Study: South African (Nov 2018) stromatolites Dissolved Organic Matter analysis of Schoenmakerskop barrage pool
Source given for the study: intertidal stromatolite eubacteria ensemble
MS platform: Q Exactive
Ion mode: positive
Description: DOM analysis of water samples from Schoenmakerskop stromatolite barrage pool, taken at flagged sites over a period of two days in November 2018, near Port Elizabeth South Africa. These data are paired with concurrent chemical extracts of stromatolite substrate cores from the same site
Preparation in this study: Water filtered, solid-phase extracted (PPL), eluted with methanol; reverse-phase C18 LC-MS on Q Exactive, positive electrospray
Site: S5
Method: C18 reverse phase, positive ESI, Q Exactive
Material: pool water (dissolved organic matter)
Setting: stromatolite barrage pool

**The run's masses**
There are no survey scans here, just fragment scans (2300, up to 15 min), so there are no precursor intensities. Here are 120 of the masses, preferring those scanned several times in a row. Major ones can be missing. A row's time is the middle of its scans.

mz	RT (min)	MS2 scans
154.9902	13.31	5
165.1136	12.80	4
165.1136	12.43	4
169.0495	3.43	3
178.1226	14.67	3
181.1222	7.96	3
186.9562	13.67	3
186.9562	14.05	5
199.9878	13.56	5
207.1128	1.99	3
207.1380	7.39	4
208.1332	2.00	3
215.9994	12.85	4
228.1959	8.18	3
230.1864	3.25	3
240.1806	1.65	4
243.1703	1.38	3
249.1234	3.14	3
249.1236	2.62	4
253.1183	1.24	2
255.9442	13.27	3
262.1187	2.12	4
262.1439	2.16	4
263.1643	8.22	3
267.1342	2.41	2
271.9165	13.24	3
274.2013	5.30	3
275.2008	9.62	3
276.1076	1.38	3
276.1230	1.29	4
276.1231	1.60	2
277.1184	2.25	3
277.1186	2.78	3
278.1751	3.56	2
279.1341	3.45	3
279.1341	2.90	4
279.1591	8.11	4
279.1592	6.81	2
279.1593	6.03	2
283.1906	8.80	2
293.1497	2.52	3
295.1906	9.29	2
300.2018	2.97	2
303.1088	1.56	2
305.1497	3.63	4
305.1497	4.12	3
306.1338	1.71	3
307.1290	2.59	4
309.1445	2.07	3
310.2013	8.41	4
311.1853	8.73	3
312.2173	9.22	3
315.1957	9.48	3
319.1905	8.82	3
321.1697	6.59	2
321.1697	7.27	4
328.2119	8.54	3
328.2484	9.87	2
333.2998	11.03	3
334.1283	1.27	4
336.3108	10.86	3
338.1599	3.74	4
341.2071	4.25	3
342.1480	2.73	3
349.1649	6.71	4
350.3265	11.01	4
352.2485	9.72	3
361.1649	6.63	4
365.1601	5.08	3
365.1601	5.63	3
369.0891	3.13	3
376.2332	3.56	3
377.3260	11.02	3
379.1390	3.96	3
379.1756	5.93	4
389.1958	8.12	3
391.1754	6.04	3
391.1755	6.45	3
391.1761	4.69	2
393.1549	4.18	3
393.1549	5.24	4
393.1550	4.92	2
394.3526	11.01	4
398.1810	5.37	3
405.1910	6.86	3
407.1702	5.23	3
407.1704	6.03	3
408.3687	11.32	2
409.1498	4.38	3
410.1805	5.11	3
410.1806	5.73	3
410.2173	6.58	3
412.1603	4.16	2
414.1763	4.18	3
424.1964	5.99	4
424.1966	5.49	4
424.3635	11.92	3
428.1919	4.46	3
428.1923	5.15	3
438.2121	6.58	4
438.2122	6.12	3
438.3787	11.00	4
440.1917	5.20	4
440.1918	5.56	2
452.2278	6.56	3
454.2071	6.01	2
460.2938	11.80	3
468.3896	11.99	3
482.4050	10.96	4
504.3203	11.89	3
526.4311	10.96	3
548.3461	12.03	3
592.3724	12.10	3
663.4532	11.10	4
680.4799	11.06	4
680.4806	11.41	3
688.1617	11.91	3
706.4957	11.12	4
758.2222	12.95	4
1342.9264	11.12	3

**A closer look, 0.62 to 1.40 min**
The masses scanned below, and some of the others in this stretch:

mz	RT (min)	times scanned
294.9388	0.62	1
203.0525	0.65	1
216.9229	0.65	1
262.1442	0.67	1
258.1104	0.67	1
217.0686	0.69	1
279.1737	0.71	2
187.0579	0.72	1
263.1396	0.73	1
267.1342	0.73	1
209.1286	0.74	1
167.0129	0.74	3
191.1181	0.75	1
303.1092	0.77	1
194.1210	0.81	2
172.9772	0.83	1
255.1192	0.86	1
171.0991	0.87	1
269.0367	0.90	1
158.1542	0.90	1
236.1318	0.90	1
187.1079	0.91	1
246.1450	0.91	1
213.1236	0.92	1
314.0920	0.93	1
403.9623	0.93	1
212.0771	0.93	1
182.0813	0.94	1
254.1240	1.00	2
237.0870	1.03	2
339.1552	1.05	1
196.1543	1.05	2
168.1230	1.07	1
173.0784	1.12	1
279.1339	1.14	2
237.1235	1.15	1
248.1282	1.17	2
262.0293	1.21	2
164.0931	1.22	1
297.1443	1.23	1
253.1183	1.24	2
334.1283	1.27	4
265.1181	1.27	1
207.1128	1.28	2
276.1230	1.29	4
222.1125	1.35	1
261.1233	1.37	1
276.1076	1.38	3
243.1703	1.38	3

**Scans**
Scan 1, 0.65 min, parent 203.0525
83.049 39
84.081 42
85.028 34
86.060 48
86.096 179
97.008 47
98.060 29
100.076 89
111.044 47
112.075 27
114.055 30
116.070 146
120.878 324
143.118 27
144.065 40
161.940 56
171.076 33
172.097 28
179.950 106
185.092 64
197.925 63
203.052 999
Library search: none. No confident formula. Low-mass fragments fit 98.060 C5H8NO+.

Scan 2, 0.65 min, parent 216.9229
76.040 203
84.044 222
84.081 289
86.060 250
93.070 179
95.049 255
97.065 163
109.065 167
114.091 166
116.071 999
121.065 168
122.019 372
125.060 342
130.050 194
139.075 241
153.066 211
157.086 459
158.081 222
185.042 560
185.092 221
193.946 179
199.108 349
Likely inorganic or metal-containing ion. A better scan would help confirm this.

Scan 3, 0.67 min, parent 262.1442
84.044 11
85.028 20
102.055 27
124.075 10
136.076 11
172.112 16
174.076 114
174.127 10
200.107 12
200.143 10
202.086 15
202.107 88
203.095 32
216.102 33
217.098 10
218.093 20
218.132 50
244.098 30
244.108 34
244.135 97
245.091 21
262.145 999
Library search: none. No confident formula. Precursor loses C2H6O to 216.102. Low-mass fragments fit 174.127 C12H16N+, 172.112 C12H14N+, 136.076 C8H10NO+, 124.075 C7H10NO+, 102.055 C4H8NO2+, 85.028 C4H5O2+, 84.044 C4H6NO+.

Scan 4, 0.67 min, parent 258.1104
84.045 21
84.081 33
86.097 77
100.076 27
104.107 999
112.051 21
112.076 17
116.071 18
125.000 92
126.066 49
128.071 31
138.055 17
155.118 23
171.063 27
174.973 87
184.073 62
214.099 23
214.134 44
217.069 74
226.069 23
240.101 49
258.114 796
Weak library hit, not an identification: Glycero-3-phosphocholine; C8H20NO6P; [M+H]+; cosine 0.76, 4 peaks. Tentative formulas, best first: C8H21NO6P+, score 0.55. Top candidate: [M+H]+ of C8H20NO6P. If C8H21NO6P+: fragment formulas: 184.073 C5H15NO4P+, 125.000 C2H6O4P+, 104.107 C5H14NO+, 86.097 C5H12N+.

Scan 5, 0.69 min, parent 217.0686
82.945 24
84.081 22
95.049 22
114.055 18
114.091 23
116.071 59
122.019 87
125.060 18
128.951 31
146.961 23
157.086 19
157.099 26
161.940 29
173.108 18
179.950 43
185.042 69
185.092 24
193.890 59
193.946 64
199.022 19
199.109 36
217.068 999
Likely inorganic or metal-containing ion. A better scan would help confirm this.

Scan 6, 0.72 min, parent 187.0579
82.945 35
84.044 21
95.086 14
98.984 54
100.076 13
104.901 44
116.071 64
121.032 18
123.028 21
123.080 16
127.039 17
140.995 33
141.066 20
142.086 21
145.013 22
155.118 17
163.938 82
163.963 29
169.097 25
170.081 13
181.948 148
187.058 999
Ion formula probably C6H12NaO5+. A better scan would help confirm this.

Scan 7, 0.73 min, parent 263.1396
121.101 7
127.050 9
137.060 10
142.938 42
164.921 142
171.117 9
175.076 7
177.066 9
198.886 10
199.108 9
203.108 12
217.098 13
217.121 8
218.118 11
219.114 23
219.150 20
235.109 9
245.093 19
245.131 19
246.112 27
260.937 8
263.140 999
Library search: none. No confident formula. Precursor loses NH3 to 246.112, CO2 to 219.150. Low-mass fragments fit 171.117 C13H15+, 137.060 C8H9O2+, 127.050 C5H7N2O2+.

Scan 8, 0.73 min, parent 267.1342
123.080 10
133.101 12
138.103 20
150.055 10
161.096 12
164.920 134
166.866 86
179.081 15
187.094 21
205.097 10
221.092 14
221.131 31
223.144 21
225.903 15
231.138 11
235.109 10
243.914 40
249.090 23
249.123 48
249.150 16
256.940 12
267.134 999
Ion formula probably C13H19N2O4+. This ion alone may not settle the call.

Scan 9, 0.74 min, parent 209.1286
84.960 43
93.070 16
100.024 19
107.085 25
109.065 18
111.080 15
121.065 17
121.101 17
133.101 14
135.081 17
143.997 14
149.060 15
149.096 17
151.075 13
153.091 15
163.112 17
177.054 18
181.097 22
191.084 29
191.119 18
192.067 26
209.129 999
Ion formula probably C11H17N2O2+.
Peak formulas, by exact mass: 93.070 C7H9+; 107.085 C8H11+; 109.065 C7H9O+; 111.080 C7H11O+ (C4H6N2O lost); 121.065 C8H9O+ (C3H8N2O lost); 133.101 C10H13+ (CH4N2O2 lost); 149.060 C9H9O2+ (C2H8N2 lost); 149.096 C10H13O+ (CH4N2O lost); 151.075 C9H11O2+ (C2H6N2 lost); 153.091 C9H13O2+ (C2H4N2 lost); 181.097 C9H13N2O2+ (C2H4 lost); 191.119 C11H15N2O+ (H2O lost); 209.129 C11H17N2O2+ precursor

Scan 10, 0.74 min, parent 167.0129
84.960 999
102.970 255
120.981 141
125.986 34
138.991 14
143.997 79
Likely inorganic or metal-containing ion.

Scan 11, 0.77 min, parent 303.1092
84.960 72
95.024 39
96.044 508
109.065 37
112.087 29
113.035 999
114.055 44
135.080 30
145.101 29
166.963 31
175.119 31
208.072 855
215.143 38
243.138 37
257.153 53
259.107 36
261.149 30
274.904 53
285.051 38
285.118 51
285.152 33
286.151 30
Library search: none. Tentative formulas, best first: C14H15N4O4+, score 0.63. Top candidate: [M+H]+ of C14H14N4O4. If C14H15N4O4+: fragment formulas: 208.072 C9H10N3O3+, 114.055 C5H8NO2+, 113.035 C4H5N2O2+, 96.044 C5H6NO+.

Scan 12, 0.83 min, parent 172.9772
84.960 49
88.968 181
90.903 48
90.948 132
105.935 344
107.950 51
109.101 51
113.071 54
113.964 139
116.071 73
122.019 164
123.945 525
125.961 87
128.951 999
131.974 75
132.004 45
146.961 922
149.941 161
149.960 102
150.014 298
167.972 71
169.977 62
Likely inorganic or metal-containing ion.

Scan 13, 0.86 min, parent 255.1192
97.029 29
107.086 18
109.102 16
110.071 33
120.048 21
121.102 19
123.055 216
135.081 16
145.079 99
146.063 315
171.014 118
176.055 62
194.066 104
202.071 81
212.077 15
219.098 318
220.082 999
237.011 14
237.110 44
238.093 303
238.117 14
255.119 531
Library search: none. Tentative formulas, best first: C9H23N2O2S2+, score 0.82. Top candidate: [M+H]+ of C9H22N2O2S2. If C9H23N2O2S2+: fragments: 238.093 C9H20NO2S2+, 237.110 C9H21N2OS2+, 220.082 C9H18NOS2+, 219.098 C9H19N2S2+, 202.071 C9H16NS2+, 194.066 C7H16NOS2+, 176.055 C7H14NS2+, 146.063 C6H12NOS+, 145.079 C6H13N2S+. Precursor loses NH3 to 238.093, H2O + NH3 to 220.082, 2 H2O to 219.098.

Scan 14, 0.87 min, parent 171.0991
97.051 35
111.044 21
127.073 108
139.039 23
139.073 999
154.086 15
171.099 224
[M+H]+ of C5H10N6O, probably 2-N-(methoxymethyl)-1,3,5-triazine-2,4,6-triamine, COCNc1nc(N)nc(N)n1. Likely class: Triazines.
Candidates for C5H10N6O [M+H]+, with the chance of each: 0.71 2-N-(methoxymethyl)-1,3,5-triazine-2,4,6-triamine, COCNc1nc(N)nc(N)n1; 0.29 none of these

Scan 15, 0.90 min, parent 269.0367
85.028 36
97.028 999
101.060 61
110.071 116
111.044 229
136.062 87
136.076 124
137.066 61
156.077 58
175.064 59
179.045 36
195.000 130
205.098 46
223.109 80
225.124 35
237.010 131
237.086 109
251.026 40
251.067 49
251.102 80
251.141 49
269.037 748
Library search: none. Tentative formulas, best first: C16H10ClO2+, score 0.18; C15H10O3P+, score 0.11. Precursor loses CH4O to 237.010.

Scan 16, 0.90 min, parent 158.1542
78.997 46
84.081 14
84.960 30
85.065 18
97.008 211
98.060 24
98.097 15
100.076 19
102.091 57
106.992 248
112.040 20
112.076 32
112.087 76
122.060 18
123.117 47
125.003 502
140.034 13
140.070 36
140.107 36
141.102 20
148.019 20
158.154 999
Ion formula probably C9H20NO+. A better scan would help confirm this.

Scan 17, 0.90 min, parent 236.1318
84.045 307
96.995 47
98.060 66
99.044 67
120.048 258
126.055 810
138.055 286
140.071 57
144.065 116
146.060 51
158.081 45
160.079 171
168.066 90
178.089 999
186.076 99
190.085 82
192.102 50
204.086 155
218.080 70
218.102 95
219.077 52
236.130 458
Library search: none. Tentative formulas, best first: C10H22NO3S+, score 0.42.

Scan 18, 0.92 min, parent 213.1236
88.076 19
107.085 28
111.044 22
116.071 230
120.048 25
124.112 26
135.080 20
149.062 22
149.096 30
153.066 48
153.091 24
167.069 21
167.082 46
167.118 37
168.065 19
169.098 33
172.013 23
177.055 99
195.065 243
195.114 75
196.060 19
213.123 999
Ion C10H17N2O3+, likely [M+H]+ of C10H16N2O3; structure open.

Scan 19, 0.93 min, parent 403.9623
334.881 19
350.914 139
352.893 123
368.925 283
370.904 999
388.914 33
Likely inorganic or metal-containing ion.

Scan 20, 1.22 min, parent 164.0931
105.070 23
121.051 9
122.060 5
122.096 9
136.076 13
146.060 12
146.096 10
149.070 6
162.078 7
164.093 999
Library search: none. No confident formula. Low-mass fragments fit 162.078 C7H8N5+, 136.076 C8H10NO+, 122.096 C8H12N+, 122.060 C7H8NO+, 121.051 C5H5N4+, 105.070 C8H9+.

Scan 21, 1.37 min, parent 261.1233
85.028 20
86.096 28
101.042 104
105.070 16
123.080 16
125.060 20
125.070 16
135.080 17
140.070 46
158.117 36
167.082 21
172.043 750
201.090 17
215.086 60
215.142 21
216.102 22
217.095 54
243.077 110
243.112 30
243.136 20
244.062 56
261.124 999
Ion formula probably C14H17N2O3+.

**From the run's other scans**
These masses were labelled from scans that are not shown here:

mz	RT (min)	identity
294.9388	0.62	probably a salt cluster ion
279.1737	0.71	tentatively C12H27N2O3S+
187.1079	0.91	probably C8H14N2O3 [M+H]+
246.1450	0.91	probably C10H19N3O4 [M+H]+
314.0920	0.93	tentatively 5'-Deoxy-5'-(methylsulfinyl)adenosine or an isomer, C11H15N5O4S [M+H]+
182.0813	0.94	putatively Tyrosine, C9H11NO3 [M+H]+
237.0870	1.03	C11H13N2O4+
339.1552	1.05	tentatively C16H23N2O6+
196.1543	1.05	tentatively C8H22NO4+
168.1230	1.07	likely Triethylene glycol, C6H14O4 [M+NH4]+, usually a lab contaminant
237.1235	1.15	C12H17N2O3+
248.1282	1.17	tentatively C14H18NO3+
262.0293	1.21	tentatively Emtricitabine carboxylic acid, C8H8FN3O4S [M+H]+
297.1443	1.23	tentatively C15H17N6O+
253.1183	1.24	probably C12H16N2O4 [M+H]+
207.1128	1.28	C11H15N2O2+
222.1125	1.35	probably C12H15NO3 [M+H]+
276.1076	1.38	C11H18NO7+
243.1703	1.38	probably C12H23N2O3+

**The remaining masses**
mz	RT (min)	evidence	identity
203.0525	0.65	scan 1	unlabelled
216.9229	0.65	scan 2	probably an inorganic or metal-containing ion
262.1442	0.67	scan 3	unlabelled
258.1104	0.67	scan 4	unlabelled
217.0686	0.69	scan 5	probably an inorganic or metal-containing ion
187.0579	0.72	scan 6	tentatively C6H12NaO5+
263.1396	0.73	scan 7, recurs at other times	unlabelled (perhaps background, or a peak's tail)
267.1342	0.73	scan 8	tentatively C13H19N2O4+
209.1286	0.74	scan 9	tentatively C11H17N2O2+
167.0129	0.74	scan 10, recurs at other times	probably an inorganic or metal-containing ion (perhaps background, or a peak's tail)
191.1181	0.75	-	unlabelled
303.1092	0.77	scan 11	unlabelled
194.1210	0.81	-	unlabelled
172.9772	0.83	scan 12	probably an inorganic or metal-containing ion
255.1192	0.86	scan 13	unlabelled
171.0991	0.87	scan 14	likely 2-N-(methoxymethyl)-1,3,5-triazine-2,4,6-triamine, C5H10N6O [M+H]+
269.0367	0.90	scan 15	unlabelled
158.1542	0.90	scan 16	tentatively C9H20NO+
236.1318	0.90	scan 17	unlabelled
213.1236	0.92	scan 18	probably C10H16N2O3 [M+H]+
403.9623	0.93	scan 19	probably an inorganic or metal-containing ion
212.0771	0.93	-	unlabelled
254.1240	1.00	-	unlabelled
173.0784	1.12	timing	probably [M+Na]+ of the molecule that gives 168.1230 (likely Triethylene glycol), usually a lab contaminant
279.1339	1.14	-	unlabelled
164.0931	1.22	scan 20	unlabelled
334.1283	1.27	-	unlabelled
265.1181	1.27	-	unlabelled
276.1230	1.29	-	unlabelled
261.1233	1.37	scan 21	tentatively C14H17N2O3+

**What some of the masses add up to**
- At 1.07 min, 2 masses probably come from one molecule, likely Triethylene glycol (C6H14O4), usually a lab contaminant: 168.1230 [M+NH4]+ and 173.0784 [M+Na]+.